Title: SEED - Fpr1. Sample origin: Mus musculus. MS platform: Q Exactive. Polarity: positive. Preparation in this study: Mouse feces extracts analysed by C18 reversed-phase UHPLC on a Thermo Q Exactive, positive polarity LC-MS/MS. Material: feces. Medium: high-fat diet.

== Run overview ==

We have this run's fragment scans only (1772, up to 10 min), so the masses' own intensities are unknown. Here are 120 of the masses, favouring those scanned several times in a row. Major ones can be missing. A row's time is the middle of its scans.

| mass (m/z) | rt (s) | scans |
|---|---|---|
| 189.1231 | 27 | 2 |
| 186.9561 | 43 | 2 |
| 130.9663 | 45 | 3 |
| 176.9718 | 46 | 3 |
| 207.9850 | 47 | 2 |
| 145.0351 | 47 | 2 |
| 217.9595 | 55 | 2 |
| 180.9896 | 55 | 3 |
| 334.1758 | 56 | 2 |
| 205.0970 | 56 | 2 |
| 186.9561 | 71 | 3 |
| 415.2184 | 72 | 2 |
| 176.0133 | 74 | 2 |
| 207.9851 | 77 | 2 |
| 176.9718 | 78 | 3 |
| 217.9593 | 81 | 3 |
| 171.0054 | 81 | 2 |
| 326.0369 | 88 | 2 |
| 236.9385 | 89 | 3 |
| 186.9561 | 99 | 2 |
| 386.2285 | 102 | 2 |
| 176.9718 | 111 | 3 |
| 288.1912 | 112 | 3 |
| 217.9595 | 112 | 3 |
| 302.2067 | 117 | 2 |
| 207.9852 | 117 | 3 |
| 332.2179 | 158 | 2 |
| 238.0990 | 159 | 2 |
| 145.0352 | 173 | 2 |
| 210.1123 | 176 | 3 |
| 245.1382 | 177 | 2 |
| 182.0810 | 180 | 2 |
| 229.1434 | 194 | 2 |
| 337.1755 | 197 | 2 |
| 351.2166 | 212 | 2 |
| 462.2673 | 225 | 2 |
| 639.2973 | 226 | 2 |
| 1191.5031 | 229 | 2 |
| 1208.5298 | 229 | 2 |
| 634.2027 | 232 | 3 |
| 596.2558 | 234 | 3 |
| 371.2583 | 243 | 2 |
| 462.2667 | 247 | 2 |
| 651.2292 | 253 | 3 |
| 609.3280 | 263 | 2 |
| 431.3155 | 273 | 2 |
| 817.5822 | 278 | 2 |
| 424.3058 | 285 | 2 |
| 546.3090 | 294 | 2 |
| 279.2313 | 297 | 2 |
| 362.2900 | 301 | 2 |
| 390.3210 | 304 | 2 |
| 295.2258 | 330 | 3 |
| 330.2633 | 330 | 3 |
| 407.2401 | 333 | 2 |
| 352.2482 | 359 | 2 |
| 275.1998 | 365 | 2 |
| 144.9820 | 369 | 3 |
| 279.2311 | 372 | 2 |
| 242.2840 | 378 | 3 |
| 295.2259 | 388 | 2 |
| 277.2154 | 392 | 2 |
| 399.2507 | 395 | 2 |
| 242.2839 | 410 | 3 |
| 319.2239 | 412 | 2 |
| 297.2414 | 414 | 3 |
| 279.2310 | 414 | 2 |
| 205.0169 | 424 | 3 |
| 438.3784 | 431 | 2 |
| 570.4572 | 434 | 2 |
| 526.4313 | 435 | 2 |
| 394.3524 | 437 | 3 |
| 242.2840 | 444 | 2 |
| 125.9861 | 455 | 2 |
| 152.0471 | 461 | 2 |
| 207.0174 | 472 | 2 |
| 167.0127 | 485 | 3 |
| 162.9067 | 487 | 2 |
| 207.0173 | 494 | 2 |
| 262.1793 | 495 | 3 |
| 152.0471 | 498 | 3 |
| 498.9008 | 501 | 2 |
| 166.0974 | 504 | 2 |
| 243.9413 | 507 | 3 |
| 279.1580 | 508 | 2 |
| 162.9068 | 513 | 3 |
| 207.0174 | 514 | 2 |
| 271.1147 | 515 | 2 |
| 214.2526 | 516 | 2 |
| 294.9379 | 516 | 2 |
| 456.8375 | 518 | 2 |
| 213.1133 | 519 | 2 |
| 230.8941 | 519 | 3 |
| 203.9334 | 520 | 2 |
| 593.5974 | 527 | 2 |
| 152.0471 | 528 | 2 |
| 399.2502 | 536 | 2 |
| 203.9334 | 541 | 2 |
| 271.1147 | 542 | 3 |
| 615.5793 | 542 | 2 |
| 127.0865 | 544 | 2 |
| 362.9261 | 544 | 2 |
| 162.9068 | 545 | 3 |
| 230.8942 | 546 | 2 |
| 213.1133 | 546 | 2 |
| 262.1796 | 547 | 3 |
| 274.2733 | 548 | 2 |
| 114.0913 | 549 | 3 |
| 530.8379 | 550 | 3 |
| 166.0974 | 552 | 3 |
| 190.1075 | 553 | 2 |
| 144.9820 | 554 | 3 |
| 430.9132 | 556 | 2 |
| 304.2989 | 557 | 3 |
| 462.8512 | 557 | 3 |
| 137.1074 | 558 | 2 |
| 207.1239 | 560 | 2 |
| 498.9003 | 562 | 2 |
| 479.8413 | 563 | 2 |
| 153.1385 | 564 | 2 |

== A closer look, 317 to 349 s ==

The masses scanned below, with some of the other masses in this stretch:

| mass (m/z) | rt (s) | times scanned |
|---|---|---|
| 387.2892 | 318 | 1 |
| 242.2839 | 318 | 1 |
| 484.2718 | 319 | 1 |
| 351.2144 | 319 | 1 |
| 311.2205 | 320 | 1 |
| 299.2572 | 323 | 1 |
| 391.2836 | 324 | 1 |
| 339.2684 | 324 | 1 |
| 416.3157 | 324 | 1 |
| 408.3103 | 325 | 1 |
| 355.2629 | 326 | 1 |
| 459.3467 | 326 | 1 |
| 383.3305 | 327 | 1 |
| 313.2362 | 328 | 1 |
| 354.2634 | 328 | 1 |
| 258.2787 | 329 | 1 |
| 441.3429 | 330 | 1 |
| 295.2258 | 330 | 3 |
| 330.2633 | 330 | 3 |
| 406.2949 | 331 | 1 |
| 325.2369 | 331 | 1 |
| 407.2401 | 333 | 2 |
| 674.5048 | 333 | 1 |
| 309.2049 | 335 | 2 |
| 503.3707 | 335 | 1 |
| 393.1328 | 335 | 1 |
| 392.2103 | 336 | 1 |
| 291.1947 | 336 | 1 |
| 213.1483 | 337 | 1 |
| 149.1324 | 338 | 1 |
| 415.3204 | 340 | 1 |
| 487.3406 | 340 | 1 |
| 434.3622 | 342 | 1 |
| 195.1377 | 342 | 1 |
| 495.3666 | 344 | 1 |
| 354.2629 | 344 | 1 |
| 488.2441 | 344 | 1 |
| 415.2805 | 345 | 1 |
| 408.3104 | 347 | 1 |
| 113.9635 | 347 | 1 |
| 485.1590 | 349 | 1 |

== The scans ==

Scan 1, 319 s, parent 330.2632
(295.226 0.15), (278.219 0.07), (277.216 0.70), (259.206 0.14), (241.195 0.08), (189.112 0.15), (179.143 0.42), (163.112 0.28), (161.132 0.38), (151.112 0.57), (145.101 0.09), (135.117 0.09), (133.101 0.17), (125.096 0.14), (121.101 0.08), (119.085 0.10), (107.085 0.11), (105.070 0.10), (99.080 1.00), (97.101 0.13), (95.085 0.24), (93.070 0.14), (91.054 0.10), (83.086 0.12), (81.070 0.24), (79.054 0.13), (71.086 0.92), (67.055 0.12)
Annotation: Ion formula C18H36NO4+; adduct and structure open.
Peak formulas, by exact mass:
- 295.226 = C18H31O3+ (loss of H2O + NH3)
- 277.216 = C18H29O2+ (loss of 2 H2O + NH3)
- 259.206 = C18H27O+
- 241.195 = C18H25+
- 189.112 = C9H17O4+
- 179.143 = C12H19O+
- 163.112 = C11H15O+
- 161.132 = C12H17+
- 151.112 = C10H15O+
- 145.101 = C11H13+
- 135.117 = C10H15+
- 133.101 = C10H13+
- 125.096 = C8H13O+
- 121.101 = C9H13+
- 119.085 = C9H11+
- 107.085 = C8H11+
- 105.070 = C8H9+
- 99.080 = C6H11O+
- 97.101 = C7H13+
- 95.085 = C7H11+
- 93.070 = C7H9+
- 91.054 = C7H7+
- 83.086 = C6H11+
- 81.070 = C6H9+
- 79.054 = C6H7+
- 71.086 = C5H11+
- 67.055 = C5H7+

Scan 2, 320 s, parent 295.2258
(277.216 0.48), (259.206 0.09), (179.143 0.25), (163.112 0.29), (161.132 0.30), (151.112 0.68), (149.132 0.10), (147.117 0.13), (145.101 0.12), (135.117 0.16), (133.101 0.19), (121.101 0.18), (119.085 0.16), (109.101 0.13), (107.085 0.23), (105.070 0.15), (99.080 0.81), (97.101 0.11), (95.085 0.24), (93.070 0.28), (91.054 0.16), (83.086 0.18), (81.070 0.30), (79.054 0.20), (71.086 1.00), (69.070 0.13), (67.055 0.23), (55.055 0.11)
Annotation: Ion formula C18H31O3+; adduct and structure open.
Peak formulas, by exact mass:
- 277.216 = C18H29O2+ (loss of H2O)
- 259.206 = C18H27O+ (loss of 2 H2O)
- 179.143 = C12H19O+
- 163.112 = C11H15O+
- 161.132 = C12H17+
- 151.112 = C10H15O+
- 149.132 = C11H17+
- 147.117 = C11H15+
- 145.101 = C11H13+
- 135.117 = C10H15+
- 133.101 = C10H13+
- 121.101 = C9H13+
- 119.085 = C9H11+
- 109.101 = C8H13+
- 107.085 = C8H11+
- 105.070 = C8H9+
- 99.080 = C6H11O+
- 97.101 = C7H13+
- 95.085 = C7H11+
- 93.070 = C7H9+
- 91.054 = C7H7+
- 83.086 = C6H11+
- 81.070 = C6H9+
- 79.054 = C6H7+
- 71.086 = C5H11+
- 69.070 = C5H9+
- 67.055 = C5H7+
- 55.055 = C4H7+

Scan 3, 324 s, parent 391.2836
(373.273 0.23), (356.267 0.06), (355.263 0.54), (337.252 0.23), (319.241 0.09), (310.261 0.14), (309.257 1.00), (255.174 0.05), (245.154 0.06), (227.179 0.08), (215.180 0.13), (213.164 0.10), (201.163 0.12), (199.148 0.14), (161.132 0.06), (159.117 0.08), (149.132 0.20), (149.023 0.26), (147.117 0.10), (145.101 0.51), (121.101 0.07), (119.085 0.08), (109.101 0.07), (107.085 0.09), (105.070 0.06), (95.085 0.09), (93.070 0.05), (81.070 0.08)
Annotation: [M+H]+ of 12-Ketolithocholic acid (C24H38O4); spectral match. CC(CCC(=O)O)C1CCC2C3CCC4CC(O)CCC4(C)C3CC(=O)C12C. (Lipids and lipid-like molecules > Steroids and steroid derivatives).
Peak formulas, by exact mass:
- 373.273 = C24H37O3+ (loss of H2O)
- 355.263 = C24H35O2+ (loss of 2 H2O)
- 337.252 = C24H33O+ (loss of 3 H2O)
- 319.241 = C24H31+
- 309.257 = C23H33+
- 245.154 = C16H21O2+
- 227.179 = C17H23+
- 215.180 = C16H23+
- 213.164 = C16H21+
- 201.163 = C15H21+
- 199.148 = C15H19+
- 161.132 = C12H17+
- 159.117 = C12H15+
- 149.132 = C11H17+
- 147.117 = C11H15+
- 145.101 = C11H13+
- 121.101 = C9H13+
- 119.085 = C9H11+
- 109.101 = C8H13+
- 107.085 = C8H11+
- 105.070 = C8H9+
- 95.085 = C7H11+
- 93.070 = C7H9+
- 81.070 = C6H9+

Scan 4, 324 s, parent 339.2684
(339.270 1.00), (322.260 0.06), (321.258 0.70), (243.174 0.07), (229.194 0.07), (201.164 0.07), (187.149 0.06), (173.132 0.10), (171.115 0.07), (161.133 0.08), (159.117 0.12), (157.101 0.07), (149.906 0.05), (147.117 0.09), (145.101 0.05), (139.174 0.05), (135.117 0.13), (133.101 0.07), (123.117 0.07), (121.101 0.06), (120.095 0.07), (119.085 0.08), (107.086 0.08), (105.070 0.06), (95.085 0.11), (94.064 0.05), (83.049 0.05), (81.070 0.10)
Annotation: Tentative composition C24H35O+.
Peak formulas, by exact mass:
- 339.270 = C24H35O+ precursor
- 321.258 = C24H33+ (loss of H2O)
- 243.174 = C17H23O+ (loss of C7H12)
- 201.164 = C15H21+
- 187.149 = C14H19+
- 173.132 = C13H17+
- 161.133 = C12H17+
- 159.117 = C12H15+
- 157.101 = C12H13+
- 147.117 = C11H15+
- 145.101 = C11H13+
- 135.117 = C10H15+
- 133.101 = C10H13+
- 123.117 = C9H15+
- 121.101 = C9H13+
- 119.085 = C9H11+
- 107.086 = C8H11+
- 105.070 = C8H9+
- 95.085 = C7H11+
- 83.049 = C5H7O+
- 81.070 = C6H9+

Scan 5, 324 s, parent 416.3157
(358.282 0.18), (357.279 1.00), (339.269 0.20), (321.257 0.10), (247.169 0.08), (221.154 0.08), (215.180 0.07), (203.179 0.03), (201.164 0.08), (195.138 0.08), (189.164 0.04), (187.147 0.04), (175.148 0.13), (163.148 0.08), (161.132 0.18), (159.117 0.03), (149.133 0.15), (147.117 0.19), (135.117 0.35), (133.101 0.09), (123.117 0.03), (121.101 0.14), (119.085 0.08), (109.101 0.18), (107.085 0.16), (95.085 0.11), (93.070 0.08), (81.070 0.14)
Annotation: Ion formula C26H42NO3+; adduct and structure open. Likely class: Steroids and steroid derivatives.
Peak formulas, by exact mass:
- 357.279 = C24H37O2+ (loss of C2H5NO)
- 339.269 = C24H35O+ (loss of C2H7NO2)
- 321.257 = C24H33+
- 247.169 = C16H23O2+
- 221.154 = C14H21O2+
- 215.180 = C16H23+
- 201.164 = C15H21+
- 195.138 = C12H19O2+
- 187.147 = C14H19+
- 175.148 = C13H19+
- 163.148 = C12H19+
- 161.132 = C12H17+
- 149.133 = C11H17+
- 147.117 = C11H15+
- 135.117 = C10H15+
- 133.101 = C10H13+
- 121.101 = C9H13+
- 119.085 = C9H11+
- 109.101 = C8H13+
- 107.085 = C8H11+
- 95.085 = C7H11+
- 93.070 = C7H9+
- 81.070 = C6H9+

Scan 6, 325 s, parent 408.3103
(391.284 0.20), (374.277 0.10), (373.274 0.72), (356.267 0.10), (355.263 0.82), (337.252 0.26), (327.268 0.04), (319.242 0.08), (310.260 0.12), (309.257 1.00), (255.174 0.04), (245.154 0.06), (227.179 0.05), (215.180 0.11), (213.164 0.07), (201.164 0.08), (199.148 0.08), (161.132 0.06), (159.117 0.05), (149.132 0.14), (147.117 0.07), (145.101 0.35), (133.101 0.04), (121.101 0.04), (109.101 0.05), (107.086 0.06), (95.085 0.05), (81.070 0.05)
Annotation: Level 3: C24H38O4 | [M+NH4]+ | 12-Ketolithocholic acid or isomer | CC(CCC(=O)O)C1CCC2C3CCC4CC(O)CCC4(C)C3CC(=O)C12C. Belongs to Lipids and lipid-like molecules / Steroids and steroid derivatives.
Peak formulas, by exact mass:
- 391.284 = C24H39O4+ (loss of NH3)
- 373.274 = C24H37O3+ (loss of H2O + NH3)
- 355.263 = C24H35O2+ (loss of 2 H2O + NH3)
- 337.252 = C24H33O+
- 309.257 = C23H33+
- 215.180 = C16H23+
- 213.164 = C16H21+
- 201.164 = C15H21+
- 199.148 = C15H19+
- 161.132 = C12H17+
- 159.117 = C12H15+
- 149.132 = C11H17+
- 147.117 = C11H15+
- 145.101 = C11H13+
- 133.101 = C10H13+
- 121.101 = C9H13+
- 109.101 = C8H13+
- 107.086 = C8H11+
- 95.085 = C7H11+
- 81.070 = C6H9+

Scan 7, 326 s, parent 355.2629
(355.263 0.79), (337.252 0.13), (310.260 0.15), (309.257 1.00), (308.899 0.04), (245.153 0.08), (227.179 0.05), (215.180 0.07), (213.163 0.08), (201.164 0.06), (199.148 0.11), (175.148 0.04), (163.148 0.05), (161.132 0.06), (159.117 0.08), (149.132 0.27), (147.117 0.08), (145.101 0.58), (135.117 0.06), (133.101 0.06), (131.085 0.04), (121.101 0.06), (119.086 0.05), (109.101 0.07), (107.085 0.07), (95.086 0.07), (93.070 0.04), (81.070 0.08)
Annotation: Elutes with scan 6, and the two masses fit one molecule, C24H38O4, as [M+NH4]+ there and [M+H-2H2O]+ here. The ion is then C24H35O2+.
Peak formulas, by exact mass:
- 355.263 = C24H35O2+ precursor
- 337.252 = C24H33O+ (loss of H2O)
- 309.257 = C23H33+ (loss of CH2O2)
- 245.153 = C16H21O2+
- 227.179 = C17H23+
- 215.180 = C16H23+
- 213.163 = C16H21+
- 201.164 = C15H21+
- 199.148 = C15H19+
- 175.148 = C13H19+
- 163.148 = C12H19+
- 161.132 = C12H17+
- 159.117 = C12H15+
- 149.132 = C11H17+
- 147.117 = C11H15+
- 145.101 = C11H13+
- 135.117 = C10H15+
- 133.101 = C10H13+
- 121.101 = C9H13+
- 119.086 = C9H11+
- 109.101 = C8H13+
- 107.085 = C8H11+
- 95.086 = C7H11+
- 93.070 = C7H9+
- 81.070 = C6H9+

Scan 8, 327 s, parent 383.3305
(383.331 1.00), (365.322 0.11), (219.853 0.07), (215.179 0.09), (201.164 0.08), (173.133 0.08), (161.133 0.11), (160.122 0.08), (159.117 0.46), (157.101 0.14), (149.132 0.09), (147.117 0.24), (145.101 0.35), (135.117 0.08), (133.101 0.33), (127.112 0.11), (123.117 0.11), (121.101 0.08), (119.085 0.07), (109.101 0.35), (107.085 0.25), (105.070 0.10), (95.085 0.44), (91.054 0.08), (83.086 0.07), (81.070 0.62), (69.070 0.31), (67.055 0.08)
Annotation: Ion formula C27H43O+; adduct and structure open. Likely class: Steroids and steroid derivatives.
Peak formulas, by exact mass:
- 383.331 = C27H43O+ precursor
- 215.179 = C16H23+
- 201.164 = C15H21+
- 173.133 = C13H17+
- 161.133 = C12H17+
- 159.117 = C12H15+
- 157.101 = C12H13+
- 149.132 = C11H17+
- 147.117 = C11H15+
- 145.101 = C11H13+
- 135.117 = C10H15+
- 133.101 = C10H13+
- 127.112 = C8H15O+
- 123.117 = C9H15+
- 121.101 = C9H13+
- 119.085 = C9H11+
- 109.101 = C8H13+
- 107.085 = C8H11+
- 105.070 = C8H9+
- 95.085 = C7H11+
- 91.054 = C7H7+
- 83.086 = C6H11+
- 81.070 = C6H9+
- 69.070 = C5H9+
- 67.055 = C5H7+

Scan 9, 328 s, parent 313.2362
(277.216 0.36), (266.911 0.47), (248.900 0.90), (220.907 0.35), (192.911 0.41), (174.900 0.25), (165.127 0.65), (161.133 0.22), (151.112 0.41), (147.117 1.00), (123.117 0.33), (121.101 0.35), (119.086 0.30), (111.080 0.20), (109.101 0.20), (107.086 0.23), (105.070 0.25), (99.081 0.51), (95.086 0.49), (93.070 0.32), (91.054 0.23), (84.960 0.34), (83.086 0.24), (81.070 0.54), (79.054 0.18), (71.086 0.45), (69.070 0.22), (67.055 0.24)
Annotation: Ion formula C18H33O4+; adduct and structure open.
Peak formulas, by exact mass:
- 277.216 = C18H29O2+ (loss of 2 H2O)
- 165.127 = C11H17O+
- 161.133 = C12H17+
- 151.112 = C10H15O+
- 147.117 = C11H15+
- 123.117 = C9H15+
- 121.101 = C9H13+
- 119.086 = C9H11+
- 111.080 = C7H11O+
- 109.101 = C8H13+
- 107.086 = C8H11+
- 105.070 = C8H9+
- 99.081 = C6H11O+
- 95.086 = C7H11+
- 93.070 = C7H9+
- 91.054 = C7H7+
- 83.086 = C6H11+
- 81.070 = C6H9+
- 79.054 = C6H7+
- 71.086 = C5H11+
- 69.070 = C5H9+
- 67.055 = C5H7+

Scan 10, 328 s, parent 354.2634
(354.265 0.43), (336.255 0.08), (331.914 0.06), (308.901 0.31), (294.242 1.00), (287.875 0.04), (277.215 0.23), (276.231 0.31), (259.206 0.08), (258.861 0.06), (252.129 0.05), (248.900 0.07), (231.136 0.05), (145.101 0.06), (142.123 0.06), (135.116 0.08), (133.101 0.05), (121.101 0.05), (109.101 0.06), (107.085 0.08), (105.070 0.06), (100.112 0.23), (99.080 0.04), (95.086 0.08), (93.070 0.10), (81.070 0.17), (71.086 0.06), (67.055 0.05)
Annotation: Ion formula C20H36NO4+; adduct and structure open.
Peak formulas, by exact mass:
- 354.265 = C20H36NO4+ precursor
- 336.255 = C20H34NO3+ (loss of H2O)
- 294.242 = C18H32NO2+ (loss of C2H4O2)
- 276.231 = C18H30NO+ (loss of C2H6O3)
- 259.206 = C18H27O+
- 145.101 = C11H13+
- 142.123 = C8H16NO+
- 135.116 = C10H15+
- 133.101 = C10H13+
- 121.101 = C9H13+
- 109.101 = C8H13+
- 107.085 = C8H11+
- 105.070 = C8H9+
- 100.112 = C6H14N+
- 99.080 = C6H11O+
- 95.086 = C7H11+
- 93.070 = C7H9+
- 81.070 = C6H9+
- 71.086 = C5H11+
- 67.055 = C5H7+

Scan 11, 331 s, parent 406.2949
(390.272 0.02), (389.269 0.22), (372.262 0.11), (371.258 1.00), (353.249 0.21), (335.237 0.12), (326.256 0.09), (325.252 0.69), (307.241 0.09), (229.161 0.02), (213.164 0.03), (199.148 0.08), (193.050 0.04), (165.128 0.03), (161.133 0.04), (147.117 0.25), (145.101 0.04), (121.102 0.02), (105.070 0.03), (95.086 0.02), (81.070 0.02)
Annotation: Ion formula C24H40NO4+; adduct and structure open. Likely class: Steroids and steroid derivatives.
Peak formulas, by exact mass:
- 389.269 = C24H37O4+ (loss of NH3)
- 371.258 = C24H35O3+ (loss of H2O + NH3)
- 353.249 = C24H33O2+ (loss of 2 H2O + NH3)
- 335.237 = C24H31O+
- 325.252 = C23H33O+
- 307.241 = C23H31+
- 199.148 = C15H19+
- 147.117 = C11H15+

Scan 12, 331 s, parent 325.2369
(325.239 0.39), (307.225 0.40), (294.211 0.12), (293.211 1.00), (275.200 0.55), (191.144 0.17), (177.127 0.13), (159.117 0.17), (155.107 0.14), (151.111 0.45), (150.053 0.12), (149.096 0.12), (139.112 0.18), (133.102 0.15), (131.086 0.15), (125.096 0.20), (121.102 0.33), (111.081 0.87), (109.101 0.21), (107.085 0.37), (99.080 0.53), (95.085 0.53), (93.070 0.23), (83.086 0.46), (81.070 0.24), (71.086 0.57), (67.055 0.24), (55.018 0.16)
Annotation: Ion formula C19H33O4+; adduct and structure open.
Peak formulas, by exact mass:
- 325.239 = C19H33O4+ precursor
- 293.211 = C18H29O3+ (loss of CH4O)
- 275.200 = C18H27O2+
- 191.144 = C13H19O+
- 177.127 = C12H17O+
- 159.117 = C12H15+
- 155.107 = C9H15O2+
- 151.111 = C10H15O+
- 149.096 = C10H13O+
- 139.112 = C9H15O+
- 133.102 = C10H13+
- 131.086 = C10H11+
- 125.096 = C8H13O+
- 121.102 = C9H13+
- 111.081 = C7H11O+
- 109.101 = C8H13+
- 107.085 = C8H11+
- 99.080 = C6H11O+
- 95.085 = C7H11+
- 93.070 = C7H9+
- 83.086 = C6H11+
- 81.070 = C6H9+
- 71.086 = C5H11+
- 67.055 = C5H7+
- 55.018 = C3H3O+

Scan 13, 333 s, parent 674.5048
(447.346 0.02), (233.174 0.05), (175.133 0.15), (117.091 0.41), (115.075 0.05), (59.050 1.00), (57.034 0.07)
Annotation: C33H68O12, seen as [M+NH4]+; assigned to PPG (11), CC(O)COC(C)COC(C)COC(C)COC(C)COC(C)COC(C)COC(C)COC(C)COC(C)COC(C)CO. Likely class: Organooxygen compounds.
Peak formulas, by exact mass:
- 233.174 = C12H25O4+
- 175.133 = C9H19O3+
- 117.091 = C6H13O2+
- 115.075 = C6H11O2+
- 59.050 = C3H7O+
- 57.034 = C3H5O+
Chance of each structure for C33H68O12 [M+NH4]+:
- 0.94 PPG (11), CC(O)COC(C)COC(C)COC(C)COC(C)COC(C)COC(C)COC(C)COC(C)COC(C)COC(C)CO
- 0.06 other

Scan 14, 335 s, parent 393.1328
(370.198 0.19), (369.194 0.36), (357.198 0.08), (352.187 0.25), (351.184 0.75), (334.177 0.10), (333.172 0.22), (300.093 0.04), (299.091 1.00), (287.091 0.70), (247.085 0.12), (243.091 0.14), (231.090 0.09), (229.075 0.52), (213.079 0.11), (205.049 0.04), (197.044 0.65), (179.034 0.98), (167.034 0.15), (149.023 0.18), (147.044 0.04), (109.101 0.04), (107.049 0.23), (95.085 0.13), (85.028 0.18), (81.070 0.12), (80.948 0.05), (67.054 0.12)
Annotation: Likely formula C23H20O6 ([M+H]+, ion C23H21O6+). Likely class: Diarylheptanoids.
Peak formulas, by exact mass:
- 299.091 = C17H15O5+ (loss of C6H6O)
- 287.091 = C16H15O5+
- 205.049 = C11H9O4+
- 197.044 = C9H9O5+
- 179.034 = C9H7O4+
- 167.034 = C8H7O4+
- 149.023 = C8H5O3+
- 107.049 = C7H7O+
- 95.085 = C7H11+
- 85.028 = C4H5O2+
- 81.070 = C6H9+
- 67.054 = C5H7+
Chance of each structure for C23H20O6 [M+H]+:
- 0.07 Methylphelligrin B, COc1cc(O)c2c(c1Cc1ccccc1O)OC(c1ccc(O)cc1)CC2=O
- 0.07 methylphelligrin A, COc1cc2c(c(O)c1Cc1ccccc1O)C(=O)CC(c1ccc(O)cc1)O2
- 0.07 COc1cc(O)c(Cc2ccccc2O)c(O)c1C(=O)C=Cc1ccc(O)cc1
- 0.05 COc1cc(O)c(Cc2ccccc2O)c2c1C(=O)CC(c1ccc(O)cc1)O2 (in silico)
- 0.74 other

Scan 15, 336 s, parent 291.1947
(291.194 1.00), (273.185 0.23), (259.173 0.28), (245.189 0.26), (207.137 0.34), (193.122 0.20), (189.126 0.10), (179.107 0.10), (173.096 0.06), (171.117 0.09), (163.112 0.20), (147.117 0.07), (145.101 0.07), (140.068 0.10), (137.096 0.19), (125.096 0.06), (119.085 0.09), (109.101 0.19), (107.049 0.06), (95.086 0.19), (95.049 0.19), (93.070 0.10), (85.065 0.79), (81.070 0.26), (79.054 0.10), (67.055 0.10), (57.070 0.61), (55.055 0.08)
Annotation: Ion formula C18H27O3+; adduct and structure open.
Peak formulas, by exact mass:
- 291.194 = C18H27O3+ precursor
- 273.185 = C18H25O2+ (loss of H2O)
- 245.189 = C17H25O+ (loss of CH2O2)
- 207.137 = C13H19O2+ (loss of C5H8O)
- 193.122 = C12H17O2+ (loss of C6H10O)
- 179.107 = C11H15O2+
- 173.096 = C12H13O+
- 171.117 = C13H15+
- 163.112 = C11H15O+
- 147.117 = C11H15+
- 145.101 = C11H13+
- 137.096 = C9H13O+
- 125.096 = C8H13O+
- 119.085 = C9H11+
- 109.101 = C8H13+
- 107.049 = C7H7O+
- 95.086 = C7H11+
- 95.049 = C6H7O+
- 93.070 = C7H9+
- 85.065 = C5H9O+
- 81.070 = C6H9+
- 79.054 = C6H7+
- 67.055 = C5H7+
- 57.070 = C4H9+
- 55.055 = C4H7+

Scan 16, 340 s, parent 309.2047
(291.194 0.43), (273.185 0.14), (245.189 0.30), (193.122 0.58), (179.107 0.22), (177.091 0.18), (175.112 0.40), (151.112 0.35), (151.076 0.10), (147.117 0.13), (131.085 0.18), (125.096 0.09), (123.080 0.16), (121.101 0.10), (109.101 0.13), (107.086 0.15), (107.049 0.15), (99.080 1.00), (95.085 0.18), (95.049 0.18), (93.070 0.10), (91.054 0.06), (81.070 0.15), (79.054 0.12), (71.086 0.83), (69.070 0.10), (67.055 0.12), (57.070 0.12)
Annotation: A weak lead: FA 18:4;O2, C18H28O4, [M+H]+.
Peak formulas, by exact mass:
- 291.194 = C18H27O3+ (loss of H2O)
- 273.185 = C18H25O2+ (loss of 2 H2O)
- 245.189 = C17H25O+ (loss of CH2O2 + H2O)
- 193.122 = C12H17O2+
- 179.107 = C11H15O2+
- 177.091 = C11H13O2+
- 175.112 = C12H15O+
- 151.112 = C10H15O+
- 151.076 = C9H11O2+
- 147.117 = C11H15+
- 131.085 = C10H11+
- 125.096 = C8H13O+
- 123.080 = C8H11O+
- 121.101 = C9H13+
- 109.101 = C8H13+
- 107.086 = C8H11+
- 107.049 = C7H7O+
- 99.080 = C6H11O+
- 95.085 = C7H11+
- 95.049 = C6H7O+
- 93.070 = C7H9+
- 91.054 = C7H7+
- 81.070 = C6H9+
- 79.054 = C6H7+
- 71.086 = C5H11+
- 69.070 = C5H9+
- 67.055 = C5H7+
- 57.070 = C4H9+

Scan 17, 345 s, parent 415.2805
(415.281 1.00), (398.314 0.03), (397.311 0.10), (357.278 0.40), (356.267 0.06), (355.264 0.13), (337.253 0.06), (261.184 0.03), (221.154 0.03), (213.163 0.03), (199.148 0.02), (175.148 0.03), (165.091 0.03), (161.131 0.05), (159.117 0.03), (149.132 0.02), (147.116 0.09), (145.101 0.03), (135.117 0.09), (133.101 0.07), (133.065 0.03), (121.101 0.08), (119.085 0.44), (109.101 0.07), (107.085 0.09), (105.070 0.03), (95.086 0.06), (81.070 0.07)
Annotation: Tentatively Deoxycholic acid, CC(CCC(=O)O)C1CCC2C3CCC4CC(O)CCC4(C)C3CC(O)C12C (C24H40O4, [M+Na]+).
Peak formulas, by exact mass:
- 415.281 = C24H40NaO4+ precursor
- 357.278 = C24H37O2+
- 355.264 = C24H35O2+
- 337.253 = C24H33O+
- 261.184 = C17H25O2+
- 221.154 = C14H21O2+
- 213.163 = C16H21+
- 199.148 = C15H19+
- 175.148 = C13H19+
- 165.091 = C10H13O2+
- 161.131 = C12H17+
- 159.117 = C12H15+
- 149.132 = C11H17+
- 147.116 = C11H15+
- 145.101 = C11H13+
- 135.117 = C10H15+
- 133.101 = C10H13+
- 133.065 = C9H9O+
- 121.101 = C9H13+
- 119.085 = C9H11+
- 109.101 = C8H13+
- 107.085 = C8H11+
- 105.070 = C8H9+
- 95.086 = C7H11+
- 81.070 = C6H9+
Chance of each structure for C24H40O4 [M+Na]+:
- 0.62 Deoxycholic acid, CC(CCC(=O)O)C1CCC2C3CCC4CC(O)CCC4(C)C3CC(O)C12C
- 0.38 other

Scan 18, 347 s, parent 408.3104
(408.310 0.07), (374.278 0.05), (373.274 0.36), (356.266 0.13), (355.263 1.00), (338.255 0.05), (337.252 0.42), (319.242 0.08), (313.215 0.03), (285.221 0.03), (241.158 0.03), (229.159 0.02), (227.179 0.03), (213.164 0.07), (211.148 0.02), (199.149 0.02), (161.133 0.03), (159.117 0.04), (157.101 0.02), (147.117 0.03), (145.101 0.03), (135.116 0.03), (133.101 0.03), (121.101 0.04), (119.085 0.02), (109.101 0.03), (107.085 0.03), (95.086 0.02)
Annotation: [M+NH4]+ of C24H38O4; a weak lead is 7alpha-hydroxy-3-oxo-5beta-cholan-24-oate, CC(CCC(=O)O)C1CCC2C3C(O)CC4CC(=O)CCC4(C)C3CCC12C or something close to it. Likely class: Steroids and steroid derivatives.
Peak formulas, by exact mass:
- 408.310 = C24H42NO4+ precursor
- 373.274 = C24H37O3+ (loss of H2O + NH3)
- 355.263 = C24H35O2+ (loss of 2 H2O + NH3)
- 337.252 = C24H33O+
- 319.242 = C24H31+
- 213.164 = C16H21+

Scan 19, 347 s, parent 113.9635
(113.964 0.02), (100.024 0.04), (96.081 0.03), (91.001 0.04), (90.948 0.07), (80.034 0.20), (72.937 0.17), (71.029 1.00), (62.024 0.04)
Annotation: Likely iron adduct ion: FeC2H4NO+. A better scan would help confirm this.

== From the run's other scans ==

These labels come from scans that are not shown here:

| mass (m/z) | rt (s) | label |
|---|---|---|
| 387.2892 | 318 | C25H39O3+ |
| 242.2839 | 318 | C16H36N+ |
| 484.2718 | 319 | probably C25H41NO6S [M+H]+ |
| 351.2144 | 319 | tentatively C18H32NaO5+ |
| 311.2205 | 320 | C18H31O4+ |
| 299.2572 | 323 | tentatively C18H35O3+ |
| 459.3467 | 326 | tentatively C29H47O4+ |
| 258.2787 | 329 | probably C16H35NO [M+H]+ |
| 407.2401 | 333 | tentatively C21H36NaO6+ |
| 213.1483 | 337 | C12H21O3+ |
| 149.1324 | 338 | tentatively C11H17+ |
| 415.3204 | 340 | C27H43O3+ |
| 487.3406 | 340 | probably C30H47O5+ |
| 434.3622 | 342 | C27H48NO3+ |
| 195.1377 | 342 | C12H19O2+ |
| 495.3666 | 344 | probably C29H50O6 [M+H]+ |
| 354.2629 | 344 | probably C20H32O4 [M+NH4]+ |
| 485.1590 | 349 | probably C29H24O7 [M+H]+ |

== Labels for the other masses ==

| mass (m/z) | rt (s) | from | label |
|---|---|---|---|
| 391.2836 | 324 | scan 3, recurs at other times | putatively 12-Ketolithocholic acid, C24H38O4 [M+H]+ (perhaps background, or a peak's tail) |
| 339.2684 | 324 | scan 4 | tentatively C24H35O+ |
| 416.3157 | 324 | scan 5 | C26H42NO3+ |
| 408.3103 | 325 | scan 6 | tentatively 12-Ketolithocholic acid or an isomer, C24H38O4 [M+NH4]+ |
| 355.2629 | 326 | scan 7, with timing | probably [M+H-2H2O]+ of the molecule that gives 408.3103 (tentatively 12-Ketolithocholic acid or an isomer) |
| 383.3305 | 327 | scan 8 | C27H43O+ |
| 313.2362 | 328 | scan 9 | C18H33O4+ |
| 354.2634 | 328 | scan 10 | C20H36NO4+ |
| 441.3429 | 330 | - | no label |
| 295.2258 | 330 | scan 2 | C18H31O3+ |
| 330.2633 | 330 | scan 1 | C18H36NO4+ |
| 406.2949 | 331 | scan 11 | C24H40NO4+ |
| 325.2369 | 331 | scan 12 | C19H33O4+ |
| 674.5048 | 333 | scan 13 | PPG (11), C33H68O12 [M+NH4]+, usually a lab contaminant |
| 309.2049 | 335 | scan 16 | tentatively FA 18:4;O2, C18H28O4 [M+H]+ |
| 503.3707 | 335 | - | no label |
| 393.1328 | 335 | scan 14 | probably C23H20O6 [M+H]+ |
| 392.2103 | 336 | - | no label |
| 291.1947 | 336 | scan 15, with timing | probably [M+H-H2O]+ of the molecule that gives 309.2049 (tentatively FA 18:4;O2) |
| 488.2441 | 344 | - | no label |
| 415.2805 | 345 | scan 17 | tentatively Deoxycholic acid, C24H40O4 [M+Na]+ |
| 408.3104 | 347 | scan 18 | tentatively 7alpha-hydroxy-3-oxo-5beta-cholan-24-oate or an isomer, C24H38O4 [M+NH4]+ |
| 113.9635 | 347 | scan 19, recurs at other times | probably an iron adduct ion (perhaps background, or a peak's tail) |

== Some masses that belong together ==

- At 325 s, 2 masses probably come from one molecule, tentatively 12-Ketolithocholic acid or an isomer (C24H38O4): 408.3103 [M+NH4]+ and 355.2629 [M+H-2H2O]+.
- At 335 s, 2 masses probably come from one molecule, tentatively FA 18:4;O2 (C18H28O4): 309.2049 [M+H]+ and 291.1947 [M+H-H2O]+.